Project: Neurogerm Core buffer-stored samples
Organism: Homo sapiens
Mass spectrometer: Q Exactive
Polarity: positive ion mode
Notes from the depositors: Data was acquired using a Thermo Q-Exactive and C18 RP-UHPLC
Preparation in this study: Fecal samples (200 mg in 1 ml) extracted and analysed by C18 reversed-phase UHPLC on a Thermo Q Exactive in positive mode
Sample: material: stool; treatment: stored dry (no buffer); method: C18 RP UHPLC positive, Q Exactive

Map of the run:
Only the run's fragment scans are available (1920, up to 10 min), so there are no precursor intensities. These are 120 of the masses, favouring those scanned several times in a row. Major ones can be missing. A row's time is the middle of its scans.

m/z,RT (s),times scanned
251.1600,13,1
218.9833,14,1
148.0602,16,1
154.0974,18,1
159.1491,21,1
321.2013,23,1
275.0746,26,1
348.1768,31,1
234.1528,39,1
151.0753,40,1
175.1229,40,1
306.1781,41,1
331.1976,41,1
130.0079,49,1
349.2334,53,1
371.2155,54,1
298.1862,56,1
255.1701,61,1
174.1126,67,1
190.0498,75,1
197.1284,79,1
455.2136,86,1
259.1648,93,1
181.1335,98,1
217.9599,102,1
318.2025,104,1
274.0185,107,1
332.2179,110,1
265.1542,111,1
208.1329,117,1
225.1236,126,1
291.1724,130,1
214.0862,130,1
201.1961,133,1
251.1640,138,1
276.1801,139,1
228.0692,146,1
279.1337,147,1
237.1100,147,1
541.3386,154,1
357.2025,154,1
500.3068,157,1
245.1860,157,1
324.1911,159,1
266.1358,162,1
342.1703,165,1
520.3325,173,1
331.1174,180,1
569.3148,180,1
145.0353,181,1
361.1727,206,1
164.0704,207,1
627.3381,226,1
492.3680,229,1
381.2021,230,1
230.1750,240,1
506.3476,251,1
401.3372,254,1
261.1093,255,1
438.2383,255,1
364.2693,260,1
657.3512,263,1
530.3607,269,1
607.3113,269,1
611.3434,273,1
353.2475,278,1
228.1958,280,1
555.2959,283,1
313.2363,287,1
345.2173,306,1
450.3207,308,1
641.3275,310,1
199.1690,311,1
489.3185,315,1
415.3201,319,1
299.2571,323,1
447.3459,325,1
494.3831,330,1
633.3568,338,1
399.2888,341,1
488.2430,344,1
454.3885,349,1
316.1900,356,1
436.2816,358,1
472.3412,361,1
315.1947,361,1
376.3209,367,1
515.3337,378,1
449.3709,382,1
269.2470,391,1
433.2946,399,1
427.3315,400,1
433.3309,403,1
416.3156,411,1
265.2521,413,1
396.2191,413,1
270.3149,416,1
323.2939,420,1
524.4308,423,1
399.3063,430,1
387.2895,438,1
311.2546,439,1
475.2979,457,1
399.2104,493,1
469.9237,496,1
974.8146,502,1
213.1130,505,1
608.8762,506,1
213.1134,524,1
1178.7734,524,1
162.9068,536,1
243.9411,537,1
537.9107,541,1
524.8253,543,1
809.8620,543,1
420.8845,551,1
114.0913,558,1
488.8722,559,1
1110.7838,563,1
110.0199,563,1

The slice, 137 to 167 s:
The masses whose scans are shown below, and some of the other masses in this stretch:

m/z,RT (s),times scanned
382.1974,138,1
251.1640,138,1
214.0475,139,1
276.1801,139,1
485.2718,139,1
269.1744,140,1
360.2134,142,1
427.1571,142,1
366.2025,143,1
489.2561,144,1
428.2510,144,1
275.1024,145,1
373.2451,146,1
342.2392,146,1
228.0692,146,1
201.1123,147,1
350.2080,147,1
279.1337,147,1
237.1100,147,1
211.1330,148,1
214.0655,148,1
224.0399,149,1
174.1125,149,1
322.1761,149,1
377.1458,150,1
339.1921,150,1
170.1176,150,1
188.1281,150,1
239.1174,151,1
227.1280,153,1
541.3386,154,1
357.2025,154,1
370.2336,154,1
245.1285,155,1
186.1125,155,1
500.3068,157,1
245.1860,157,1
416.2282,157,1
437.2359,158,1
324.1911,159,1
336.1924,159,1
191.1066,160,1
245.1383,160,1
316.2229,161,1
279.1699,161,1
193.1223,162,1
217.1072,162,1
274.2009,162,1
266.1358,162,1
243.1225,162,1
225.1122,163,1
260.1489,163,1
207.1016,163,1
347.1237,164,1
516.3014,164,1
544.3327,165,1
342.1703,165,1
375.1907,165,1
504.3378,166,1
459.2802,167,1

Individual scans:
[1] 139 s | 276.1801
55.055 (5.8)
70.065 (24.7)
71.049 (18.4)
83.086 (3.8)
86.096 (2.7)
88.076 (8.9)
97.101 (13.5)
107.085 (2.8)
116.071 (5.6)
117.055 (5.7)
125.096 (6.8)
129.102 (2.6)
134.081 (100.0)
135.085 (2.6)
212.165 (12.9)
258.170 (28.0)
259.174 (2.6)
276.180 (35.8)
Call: Ion C13H26NO5+, likely [M+H]+ of C13H25NO5; structure open.
Peaks: 276.180 = precursor | 258.170 = C13H24NO4+ (loss of H2O) | 212.165 = C12H22NO2+ (loss of CH2O2 + H2O) | 134.081 = C5H12NO3+ | 125.096 = C8H13O+ | 117.055 = C5H9O3+ | 116.071 = C5H10NO2+ | 97.101 = C7H13+ | 88.076 = C4H10NO+ | 71.049 = C4H7O+ | 70.065 = C4H8N+ | 55.055 = C4H7+

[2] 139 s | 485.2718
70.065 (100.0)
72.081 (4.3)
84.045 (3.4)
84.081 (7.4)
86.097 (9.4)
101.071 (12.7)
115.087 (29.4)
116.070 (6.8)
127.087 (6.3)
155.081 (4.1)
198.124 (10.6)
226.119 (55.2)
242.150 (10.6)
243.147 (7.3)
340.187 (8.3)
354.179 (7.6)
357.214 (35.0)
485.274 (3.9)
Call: Ion C21H37N6O7+, likely [M+H]+ of C21H36N6O7; structure open. Class: Polypeptides.
Peaks: 485.274 = precursor | 357.214 = C16H29N4O5+ | 340.187 = C16H26N3O5+ | 242.150 = C11H20N3O3+ | 226.119 = C10H16N3O3+ | 198.124 = C9H16N3O2+ | 155.081 = C7H11N2O2+ | 127.087 = C6H11N2O+ | 116.070 = C5H10NO2+ | 115.087 = C5H11N2O+ | 101.071 = C4H9N2O+ | 86.097 = C5H12N+ | 84.081 = C5H10N+ | 72.081 = C4H10N+ | 70.065 = C4H8N+

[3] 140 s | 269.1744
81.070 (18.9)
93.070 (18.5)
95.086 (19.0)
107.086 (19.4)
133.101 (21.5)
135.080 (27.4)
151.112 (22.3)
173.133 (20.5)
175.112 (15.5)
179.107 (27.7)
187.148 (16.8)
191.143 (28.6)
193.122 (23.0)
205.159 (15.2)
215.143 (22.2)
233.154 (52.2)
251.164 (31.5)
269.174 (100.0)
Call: Ion C15H25O4+, likely [M+H]+ of C15H24O4; structure open.
Peaks: 269.174 = precursor | 251.164 = C15H23O3+ (loss of H2O) | 233.154 = C15H21O2+ (loss of 2 H2O) | 215.143 = C15H19O+ (loss of 3 H2O) | 205.159 = C14H21O+ (loss of CH2O2 + H2O) | 193.122 = C12H17O2+ (loss of C3H8O2) | 191.143 = C13H19O+ (loss of C2H6O3) | 187.148 = C14H19+ | 179.107 = C11H15O2+ (loss of C4H10O2) | 175.112 = C12H15O+ | 173.133 = C13H17+ | 151.112 = C10H15O+ | 135.080 = C9H11O+ | 133.101 = C10H13+ | 107.086 = C8H11+ | 95.086 = C7H11+ | 93.070 = C7H9+ | 81.070 = C6H9+
Chance of each structure for C15H24O4 [M+H]+: Deoxydihydro-artemisinin, CC1CCC2C(C)C(O)OC3OC4(C)CCC1C32O4 (10%) | CC1CCC2C(C)COC3OC4(C)CCC1C32OO4 (3%) | none of these (87%)

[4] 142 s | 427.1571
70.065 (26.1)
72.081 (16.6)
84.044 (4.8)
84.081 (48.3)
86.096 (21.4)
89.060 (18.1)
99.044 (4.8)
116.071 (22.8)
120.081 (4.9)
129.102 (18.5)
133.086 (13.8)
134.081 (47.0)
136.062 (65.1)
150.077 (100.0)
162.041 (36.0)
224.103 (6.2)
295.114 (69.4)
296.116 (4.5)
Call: Ion C16H23N6O8+, likely [M+H]+ of C16H22N6O8; structure open.
Peaks: 224.103 = C10H14N3O3+ | 162.041 = C6H4N5O+ | 150.077 = C6H8N5+ | 136.062 = C5H6N5+ | 134.081 = C5H12NO3+ | 133.086 = C6H13O3+ | 129.102 = C6H13N2O+ | 120.081 = C8H10N+ | 116.071 = C5H10NO2+ | 99.044 = C5H7O2+ | 89.060 = C4H9O2+ | 86.096 = C5H12N+ | 84.081 = C5H10N+ | 84.044 = C4H6NO+ | 72.081 = C4H10N+ | 70.065 = C4H8N+
Chance of each structure for C16H22N6O8 [M+H]+: COC(=O)C(NC(=O)Nc1ncnc2c1ncn2C1OC(CO)C(O)C1O)C(C)O (in silico) (15%) | CCC(O)C(NC(=O)Nc1ncnc2c1ncn2C1OC(CO)C(O)C1O)C(=O)O (6%) | CC(O)C(C(=O)O)N(C)C(=O)Nc1ncnc2c1ncn2C1OC(CO)C(O)C1O (in silico) (3%) | none of these (76%)

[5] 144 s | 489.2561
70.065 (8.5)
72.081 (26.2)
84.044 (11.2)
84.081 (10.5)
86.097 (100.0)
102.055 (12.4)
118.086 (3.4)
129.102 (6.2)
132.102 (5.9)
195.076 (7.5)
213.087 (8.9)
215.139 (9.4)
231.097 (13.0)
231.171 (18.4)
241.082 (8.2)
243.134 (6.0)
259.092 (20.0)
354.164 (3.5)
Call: Ion C21H37N4O9+, likely [M+H]+ of C21H36N4O9; structure open.
Peaks: 259.092 = C10H15N2O6+ | 243.134 = C11H19N2O4+ | 241.082 = C10H13N2O5+ | 231.171 = C11H23N2O3+ | 231.097 = C9H15N2O5+ | 215.139 = C10H19N2O3+ | 213.087 = C9H13N2O4+ | 195.076 = C9H11N2O3+ | 132.102 = C6H14NO2+ | 129.102 = C6H13N2O+ | 102.055 = C4H8NO2+ | 86.097 = C5H12N+ | 84.081 = C5H10N+ | 84.044 = C4H6NO+ | 72.081 = C4H10N+ | 70.065 = C4H8N+

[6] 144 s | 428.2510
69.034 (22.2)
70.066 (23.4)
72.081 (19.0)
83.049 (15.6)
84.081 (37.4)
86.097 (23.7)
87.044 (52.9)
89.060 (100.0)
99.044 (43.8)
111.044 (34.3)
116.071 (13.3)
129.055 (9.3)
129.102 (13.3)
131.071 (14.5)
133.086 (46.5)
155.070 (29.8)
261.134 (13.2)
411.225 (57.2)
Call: Ion formula C18H38NO10+; adduct and structure open.
Peaks: 155.070 = C8H11O3+ | 133.086 = C6H13O3+ | 131.071 = C6H11O3+ | 129.055 = C6H9O3+ | 111.044 = C6H7O2+ | 99.044 = C5H7O2+ | 89.060 = C4H9O2+ | 87.044 = C4H7O2+ | 83.049 = C5H7O+ | 69.034 = C4H5O+

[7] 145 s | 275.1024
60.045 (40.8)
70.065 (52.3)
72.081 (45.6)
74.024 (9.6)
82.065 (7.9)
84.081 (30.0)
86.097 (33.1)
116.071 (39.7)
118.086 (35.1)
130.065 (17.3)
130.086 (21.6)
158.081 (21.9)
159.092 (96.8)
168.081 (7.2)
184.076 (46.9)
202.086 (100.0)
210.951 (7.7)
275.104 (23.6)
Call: Level 4: C14H14N2O4 | [M+H]+.
Peaks: 275.104 = precursor | 202.086 = C12H12NO2+ (loss of C2H3NO2) | 184.076 = C12H10NO+ (loss of C2H5NO3) | 168.081 = C12H10N+ | 159.092 = C10H11N2+ | 130.065 = C9H8N+ | 116.071 = C5H10NO2+ | 84.081 = C5H10N+ | 82.065 = C5H8N+ | 74.024 = C2H4NO2+ | 72.081 = C4H10N+ | 70.065 = C4H8N+ | 60.045 = C2H6NO+

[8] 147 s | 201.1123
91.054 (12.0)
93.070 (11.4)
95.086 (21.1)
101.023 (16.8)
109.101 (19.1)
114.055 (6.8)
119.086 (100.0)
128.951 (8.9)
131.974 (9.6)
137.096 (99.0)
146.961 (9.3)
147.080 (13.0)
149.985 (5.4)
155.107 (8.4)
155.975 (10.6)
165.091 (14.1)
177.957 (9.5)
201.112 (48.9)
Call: Ion C10H17O4+, likely [M+H]+ of C10H16O4; structure open.
Peaks: 201.112 = precursor | 165.091 = C10H13O2+ (loss of 2 H2O) | 155.107 = C9H15O2+ (loss of CH2O2) | 147.080 = C10H11O+ (loss of 3 H2O) | 137.096 = C9H13O+ (loss of CH2O2 + H2O) | 119.086 = C9H11+ | 109.101 = C8H13+ (loss of C2H4O4) | 101.023 = C4H5O3+ | 95.086 = C7H11+ | 93.070 = C7H9+ | 91.054 = C7H7+
Chance of each structure: 2-(cyclohexylmethyl)propanedioic acid, O=C(O)C(CC1CCCCC1)C(=O)O as [M+H]+ (7%) | Hydroxysebacic acid, O=C(O)CCCCCCC(O)CC(=O)O as [M+H-H2O]+ (6%) | none of these (87%)

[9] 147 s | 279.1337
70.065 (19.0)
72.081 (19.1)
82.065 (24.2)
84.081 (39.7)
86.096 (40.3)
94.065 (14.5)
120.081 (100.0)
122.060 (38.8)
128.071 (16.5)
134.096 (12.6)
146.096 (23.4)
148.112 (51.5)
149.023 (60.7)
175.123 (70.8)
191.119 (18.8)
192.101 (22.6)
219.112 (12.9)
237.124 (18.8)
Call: Best ion formula, uncertain: C14H19N2O4+.
Peaks: 237.124 = C12H17N2O3+ (loss of C2H2O) | 219.112 = C12H15N2O2+ (loss of C2H4O2) | 192.101 = C11H14NO2+ (loss of C3H5NO2) | 191.119 = C11H15N2O+ (loss of C3H4O3) | 175.123 = C11H15N2+ | 149.023 = C8H5O3+ | 148.112 = C10H14N+ | 146.096 = C10H12N+ | 134.096 = C9H12N+ | 128.071 = C6H10NO2+ | 122.060 = C7H8NO+ | 120.081 = C8H10N+ | 94.065 = C6H8N+ | 86.096 = C5H12N+ | 84.081 = C5H10N+ | 82.065 = C5H8N+ | 72.081 = C4H10N+ | 70.065 = C4H8N+

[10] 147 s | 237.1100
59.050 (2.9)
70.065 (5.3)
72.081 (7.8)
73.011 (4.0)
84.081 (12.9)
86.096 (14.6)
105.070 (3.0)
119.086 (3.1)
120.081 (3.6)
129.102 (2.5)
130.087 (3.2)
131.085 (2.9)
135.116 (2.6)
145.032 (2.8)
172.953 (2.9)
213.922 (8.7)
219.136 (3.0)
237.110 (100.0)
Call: By mass alone: 135.116 C10H15+, 131.085 C10H11+, 130.087 C6H12NO2+, 129.102 C6H13N2O+, 120.081 C8H10N+, 86.096 C5H12N+, 84.081 C5H10N+, 72.081 C4H10N+, 70.065 C4H8N+, 59.050 C3H7O+. Possible markers: 120.081 (phenylalanine immonium), 86.096 (leucine or isoleucine immonium), 84.081 (lysine or pipecolate immonium). No confident formula. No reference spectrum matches.

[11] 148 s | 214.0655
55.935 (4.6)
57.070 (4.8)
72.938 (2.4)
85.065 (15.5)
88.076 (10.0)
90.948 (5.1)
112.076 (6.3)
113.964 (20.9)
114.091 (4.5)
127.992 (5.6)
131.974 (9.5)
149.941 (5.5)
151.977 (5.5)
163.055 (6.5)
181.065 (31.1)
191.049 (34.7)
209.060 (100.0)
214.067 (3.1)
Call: Likely calcium adduct ion: CaC10H12N3+.

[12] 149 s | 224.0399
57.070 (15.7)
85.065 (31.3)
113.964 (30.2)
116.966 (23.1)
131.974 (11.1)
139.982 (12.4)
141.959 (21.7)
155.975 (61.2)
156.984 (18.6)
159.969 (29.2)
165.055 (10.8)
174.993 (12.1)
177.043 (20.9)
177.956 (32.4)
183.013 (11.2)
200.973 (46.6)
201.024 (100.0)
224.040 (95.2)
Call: No confident formula. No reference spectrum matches.

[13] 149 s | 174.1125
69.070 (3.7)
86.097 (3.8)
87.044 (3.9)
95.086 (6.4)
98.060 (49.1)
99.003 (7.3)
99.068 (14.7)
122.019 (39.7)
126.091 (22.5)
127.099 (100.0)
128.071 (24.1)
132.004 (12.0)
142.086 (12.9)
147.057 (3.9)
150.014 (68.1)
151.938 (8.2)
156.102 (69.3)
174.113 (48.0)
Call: Ion C8H16NO3+, likely [M+H]+ of C8H15NO3; structure open.
Peaks: 174.113 = precursor | 156.102 = C8H14NO2+ (loss of H2O) | 142.086 = C7H12NO2+ (loss of CH4O) | 128.071 = C6H10NO2+ (loss of C2H6O) | 126.091 = C7H12NO+ (loss of CH4O2) | 98.060 = C5H8NO+ (loss of C3H8O2) | 95.086 = C7H11+ (loss of CH5NO3)

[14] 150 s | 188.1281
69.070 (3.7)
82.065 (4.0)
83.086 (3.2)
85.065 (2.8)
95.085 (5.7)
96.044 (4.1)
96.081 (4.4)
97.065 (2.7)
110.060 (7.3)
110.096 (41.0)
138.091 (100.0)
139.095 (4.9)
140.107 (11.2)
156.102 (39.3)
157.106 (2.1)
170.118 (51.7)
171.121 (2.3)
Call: Ion C9H18NO3+, likely [M+H]+ of C9H17NO3; structure open.
Peaks: 170.118 = C9H16NO2+ (loss of H2O) | 156.102 = C8H14NO2+ (loss of CH4O) | 140.107 = C8H14NO+ (loss of CH4O2) | 138.091 = C8H12NO+ | 110.096 = C7H12N+ (loss of C2H6O3) | 110.060 = C6H8NO+ | 96.081 = C6H10N+ (loss of C3H8O3) | 96.044 = C5H6NO+ | 95.085 = C7H11+ (loss of C2H7NO3) | 82.065 = C5H8N+

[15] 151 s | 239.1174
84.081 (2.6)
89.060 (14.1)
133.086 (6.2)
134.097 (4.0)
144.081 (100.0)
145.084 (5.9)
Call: Best ion formula, uncertain: C15H15N2O+.
Peaks: 144.081 = C10H10N+ (loss of C5H5NO) | 134.097 = C9H12N+
Chance of each structure for C15H14N2O [M+H]+: O=c1ccccn1CCc1c[nH]c2ccccc12 (in silico) (11%) | 1-[2-(1H-indol-3-yl)ethyl]pyrrole-2-carbaldehyde, O=Cc1cccn1CCc1c[nH]c2ccccc12 (5%) | none of these (84%)

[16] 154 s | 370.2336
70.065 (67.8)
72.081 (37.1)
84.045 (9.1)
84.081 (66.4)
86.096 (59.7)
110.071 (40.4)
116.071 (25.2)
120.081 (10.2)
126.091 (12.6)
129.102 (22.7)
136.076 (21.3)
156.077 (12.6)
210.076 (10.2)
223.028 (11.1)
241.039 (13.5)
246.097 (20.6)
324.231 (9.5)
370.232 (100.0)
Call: Best ion formula, uncertain: C18H32N3O5+. This ion alone may not settle the call.
Peaks: 370.232 = precursor | 210.076 = C10H12NO4+ | 156.077 = C6H10N3O2+ | 136.076 = C8H10NO+ | 129.102 = C6H13N2O+ | 126.091 = C7H12NO+ | 120.081 = C8H10N+ | 116.071 = C5H10NO2+ | 110.071 = C5H8N3+ | 86.096 = C5H12N+ | 84.081 = C5H10N+ | 84.045 = C4H6NO+ | 72.081 = C4H10N+ | 70.065 = C4H8N+

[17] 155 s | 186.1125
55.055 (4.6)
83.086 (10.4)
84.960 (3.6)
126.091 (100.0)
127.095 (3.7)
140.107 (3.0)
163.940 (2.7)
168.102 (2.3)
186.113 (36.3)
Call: Ion formula C9H16NO3+; adduct and structure open.
Peaks: 186.113 = precursor | 126.091 = C7H12NO+ (loss of C2H4O2) | 83.086 = C6H11+ | 55.055 = C4H7+

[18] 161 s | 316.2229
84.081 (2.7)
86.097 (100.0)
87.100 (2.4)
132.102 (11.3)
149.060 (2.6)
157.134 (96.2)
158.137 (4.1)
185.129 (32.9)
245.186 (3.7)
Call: Ion C15H30N3O4+, likely [M+H]+ of C15H29N3O4; structure open.
Peaks: 185.129 = C9H17N2O2+ | 157.134 = C8H17N2O+ | 132.102 = C6H14NO2+ | 86.097 = C5H12N+
Chance of each structure for C15H29N3O4 [M+H]+: Ala-Ile-Ile, CCC(C)C(NC(=O)C(NC(=O)C(C)N)C(C)CC)C(=O)O (8%) | Ala-Ile-Leu, CCC(C)C(NC(=O)C(C)N)C(=O)NC(CC(C)C)C(=O)O (6%) | Ala-Leu-Ile, CCC(C)C(NC(=O)C(CC(C)C)NC(=O)C(C)N)C(=O)O (5%) | Ala-Leu-Leu, CC(C)CC(NC(=O)C(CC(C)C)NC(=O)C(C)N)C(=O)O (3%) | none of these (78%)

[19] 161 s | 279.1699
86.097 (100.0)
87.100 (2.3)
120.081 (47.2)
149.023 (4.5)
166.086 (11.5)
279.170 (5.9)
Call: [M+H]+ of C15H22N2O3; probably H-Leu-Phe-OH, CC(C)CC(N)C(=O)NC(Cc1ccccc1)C(=O)O or a near isomer.
Peaks: 279.170 = precursor | 166.086 = C9H12NO2+ | 149.023 = C8H5O3+ | 120.081 = C8H10N+ | 86.097 = C5H12N+
Chance of each structure for C15H22N2O3 [M+H]+: H-Leu-Phe-OH, CC(C)CC(N)C(=O)NC(Cc1ccccc1)C(=O)O (45%) | H-Ile-Phe, CCC(C)C(N)C(=O)NC(Cc1ccccc1)C(=O)O (6%) | none of these (49%)

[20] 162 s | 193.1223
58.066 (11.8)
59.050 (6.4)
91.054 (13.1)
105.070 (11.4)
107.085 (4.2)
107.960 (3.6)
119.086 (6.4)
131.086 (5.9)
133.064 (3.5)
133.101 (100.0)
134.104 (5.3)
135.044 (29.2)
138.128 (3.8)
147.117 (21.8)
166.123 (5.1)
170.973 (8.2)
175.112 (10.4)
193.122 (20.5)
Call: Ion formula C12H17O2+; adduct and structure open.
Peaks: 193.122 = precursor | 175.112 = C12H15O+ (loss of H2O) | 147.117 = C11H15+ (loss of CH2O2) | 135.044 = C8H7O2+ (loss of C4H10) | 133.101 = C10H13+ (loss of C2H4O2) | 131.086 = C10H11+ (loss of C2H6O2) | 119.086 = C9H11+ (loss of C3H6O2) | 107.085 = C8H11+ (loss of C4H6O2) | 105.070 = C8H9+ (loss of C4H8O2) | 91.054 = C7H7+ | 59.050 = C3H7O+
Chance of each structure for C12H16O2 [M+H]+: CC(=O)OC1CC2CC1C1CC=CC21 (21%) | C=C(C)C1C=CC2(C)OC(=O)CC2C1 (6%) | none of these (73%)

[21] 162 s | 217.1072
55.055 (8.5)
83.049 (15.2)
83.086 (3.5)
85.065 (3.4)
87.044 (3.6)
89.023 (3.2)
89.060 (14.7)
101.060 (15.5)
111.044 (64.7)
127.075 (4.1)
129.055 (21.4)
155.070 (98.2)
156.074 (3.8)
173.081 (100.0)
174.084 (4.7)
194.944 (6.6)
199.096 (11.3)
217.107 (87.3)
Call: Ion formula C10H17O5+; adduct and structure open.
Peaks: 217.107 = precursor | 199.096 = C10H15O4+ (loss of H2O) | 173.081 = C8H13O4+ (loss of C2H4O) | 155.070 = C8H11O3+ (loss of C2H6O2) | 129.055 = C6H9O3+ (loss of C4H8O2) | 127.075 = C7H11O2+ (loss of C3H6O3) | 111.044 = C6H7O2+ | 101.060 = C5H9O2+ | 89.060 = C4H9O2+ | 83.049 = C5H7O+ | 55.055 = C4H7+

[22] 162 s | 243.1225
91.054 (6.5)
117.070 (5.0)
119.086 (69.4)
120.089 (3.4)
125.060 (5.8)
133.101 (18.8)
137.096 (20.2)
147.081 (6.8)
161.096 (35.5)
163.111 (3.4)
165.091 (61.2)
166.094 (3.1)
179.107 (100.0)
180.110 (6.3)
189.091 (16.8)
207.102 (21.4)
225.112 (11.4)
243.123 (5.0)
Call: Ion formula C12H19O5+; adduct and structure open.
Peaks: 243.123 = precursor | 225.112 = C12H17O4+ (loss of H2O) | 207.102 = C12H15O3+ (loss of 2 H2O) | 189.091 = C12H13O2+ (loss of 3 H2O) | 179.107 = C11H15O2+ (loss of CH2O2 + H2O) | 165.091 = C10H13O2+ (loss of C2H6O3) | 161.096 = C11H13O+ | 147.081 = C10H11O+ | 137.096 = C9H13O+ | 133.101 = C10H13+ | 125.060 = C7H9O2+ | 119.086 = C9H11+ | 117.070 = C9H9+ | 91.054 = C7H7+

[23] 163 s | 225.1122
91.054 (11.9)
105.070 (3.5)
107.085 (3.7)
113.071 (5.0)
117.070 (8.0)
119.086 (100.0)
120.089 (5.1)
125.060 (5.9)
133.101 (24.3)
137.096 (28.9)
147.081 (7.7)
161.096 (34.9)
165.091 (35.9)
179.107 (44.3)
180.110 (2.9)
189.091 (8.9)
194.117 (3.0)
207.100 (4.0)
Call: Ion formula C12H17O4+; adduct and structure open.
Peaks: 189.091 = C12H13O2+ (loss of 2 H2O) | 179.107 = C11H15O2+ (loss of CH2O2) | 165.091 = C10H13O2+ (loss of C2H4O2) | 161.096 = C11H13O+ (loss of CH2O2 + H2O) | 147.081 = C10H11O+ (loss of C2H6O3) | 137.096 = C9H13O+ (loss of C3H4O3) | 133.101 = C10H13+ (loss of C2H4O4) | 125.060 = C7H9O2+ | 119.086 = C9H11+ | 117.070 = C9H9+ | 91.054 = C7H7+

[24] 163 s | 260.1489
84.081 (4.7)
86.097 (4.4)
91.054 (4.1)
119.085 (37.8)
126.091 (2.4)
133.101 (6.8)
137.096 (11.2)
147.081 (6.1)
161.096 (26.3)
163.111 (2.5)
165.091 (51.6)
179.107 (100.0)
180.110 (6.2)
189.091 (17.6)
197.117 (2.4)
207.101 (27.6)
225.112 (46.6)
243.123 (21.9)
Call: Ion C12H22NO5+, likely [M+NH4]+ of C12H18O5; structure open.
Peaks: 243.123 = C12H19O5+ (loss of NH3) | 225.112 = C12H17O4+ (loss of H2O + NH3) | 207.101 = C12H15O3+ (loss of 2 H2O + NH3) | 189.091 = C12H13O2+ | 179.107 = C11H15O2+ | 165.091 = C10H13O2+ | 161.096 = C11H13O+ | 147.081 = C10H11O+ | 137.096 = C9H13O+ | 133.101 = C10H13+ | 119.085 = C9H11+ | 91.054 = C7H7+

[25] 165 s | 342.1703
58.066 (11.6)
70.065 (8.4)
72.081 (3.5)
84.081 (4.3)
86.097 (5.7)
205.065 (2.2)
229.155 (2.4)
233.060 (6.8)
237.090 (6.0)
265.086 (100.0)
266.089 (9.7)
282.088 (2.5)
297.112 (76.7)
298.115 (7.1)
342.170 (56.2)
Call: Ion formula C20H24NO4+; adduct and structure open.
Peaks: 342.170 = precursor | 297.112 = C18H17O4+ (loss of C2H7N) | 265.086 = C17H13O3+ | 237.090 = C16H13O2+ | 86.097 = C5H12N+ | 84.081 = C5H10N+ | 70.065 = C4H8N+ | 58.066 = C3H8N+

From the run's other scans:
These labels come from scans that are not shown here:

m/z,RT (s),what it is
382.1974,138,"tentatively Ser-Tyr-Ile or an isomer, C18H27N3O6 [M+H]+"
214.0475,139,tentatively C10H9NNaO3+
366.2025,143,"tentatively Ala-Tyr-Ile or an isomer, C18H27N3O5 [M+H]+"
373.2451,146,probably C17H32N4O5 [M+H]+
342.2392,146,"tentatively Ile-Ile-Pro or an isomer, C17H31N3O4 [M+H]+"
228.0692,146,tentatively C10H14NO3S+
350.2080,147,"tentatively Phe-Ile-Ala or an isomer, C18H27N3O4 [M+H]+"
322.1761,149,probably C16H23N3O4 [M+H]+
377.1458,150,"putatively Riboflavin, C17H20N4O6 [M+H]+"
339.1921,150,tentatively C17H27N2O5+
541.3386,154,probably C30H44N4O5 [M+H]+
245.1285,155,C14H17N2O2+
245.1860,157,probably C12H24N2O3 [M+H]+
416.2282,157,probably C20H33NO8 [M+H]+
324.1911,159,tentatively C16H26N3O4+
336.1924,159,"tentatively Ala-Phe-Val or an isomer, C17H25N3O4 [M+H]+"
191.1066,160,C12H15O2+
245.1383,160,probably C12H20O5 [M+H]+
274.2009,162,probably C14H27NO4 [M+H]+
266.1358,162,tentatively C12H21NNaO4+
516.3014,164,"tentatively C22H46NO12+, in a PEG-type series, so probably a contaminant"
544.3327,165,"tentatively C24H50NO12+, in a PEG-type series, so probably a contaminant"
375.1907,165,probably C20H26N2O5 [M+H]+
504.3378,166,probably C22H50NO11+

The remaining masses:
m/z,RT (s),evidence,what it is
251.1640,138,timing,probably [M+H-H2O]+ of the molecule that gives 269.1744 (C15H24O4)
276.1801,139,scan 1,probably C13H25NO5 [M+H]+
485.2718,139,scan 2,probably C21H36N6O7 [M+H]+
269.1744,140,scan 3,probably C15H24O4 [M+H]+
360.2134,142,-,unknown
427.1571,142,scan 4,probably C16H22N6O8 [M+H]+
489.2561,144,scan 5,probably C21H36N4O9 [M+H]+
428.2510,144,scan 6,C18H38NO10+
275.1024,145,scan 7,probably C14H14N2O4 [M+H]+
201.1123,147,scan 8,probably C10H16O4 [M+H]+
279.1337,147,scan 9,tentatively C14H19N2O4+
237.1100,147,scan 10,unknown
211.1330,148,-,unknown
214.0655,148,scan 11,probably a calcium adduct ion
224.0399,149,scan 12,unknown
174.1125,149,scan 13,probably C8H15NO3 [M+H]+
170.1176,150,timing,probably [M+H-H2O]+ of the molecule that gives 188.1281 (C9H17NO3)
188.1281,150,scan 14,probably C9H17NO3 [M+H]+
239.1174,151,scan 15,tentatively C15H15N2O+
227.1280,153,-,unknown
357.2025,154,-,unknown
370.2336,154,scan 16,tentatively C18H32N3O5+
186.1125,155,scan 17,C9H16NO3+
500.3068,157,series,"likely a PEG-type polymer or detergent, one of a series with steps of C2H4O"
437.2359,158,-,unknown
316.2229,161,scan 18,probably C15H29N3O4 [M+H]+
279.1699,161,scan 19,"likely H-Leu-Phe-OH or an isomer, C15H22N2O3 [M+H]+"
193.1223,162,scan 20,C12H17O2+
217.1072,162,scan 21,C10H17O5+
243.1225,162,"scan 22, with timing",probably [M+H]+ of the molecule that gives 260.1489 (C12H18O5)
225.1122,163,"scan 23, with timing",probably [M+H-H2O]+ of the molecule that gives 260.1489 (C12H18O5)
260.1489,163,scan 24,probably C12H18O5 [M+NH4]+
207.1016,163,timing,probably [M+H-2H2O]+ of the molecule that gives 260.1489 (C12H18O5)
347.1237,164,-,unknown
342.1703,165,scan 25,C20H24NO4+
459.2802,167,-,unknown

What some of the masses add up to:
- At 140 s, 2 masses probably come from one molecule, C15H24O4: 269.1744 [M+H]+ and 251.1640 [M+H-H2O]+.
- At 150 s, 2 masses probably come from one molecule, C9H17NO3: 188.1281 [M+H]+ and 170.1176 [M+H-H2O]+.
- At 163 s, 4 masses probably come from one molecule, C12H18O5: 260.1489 [M+NH4]+, 243.1225 [M+H]+, 225.1122 [M+H-H2O]+ and 207.1016 [M+H-2H2O]+.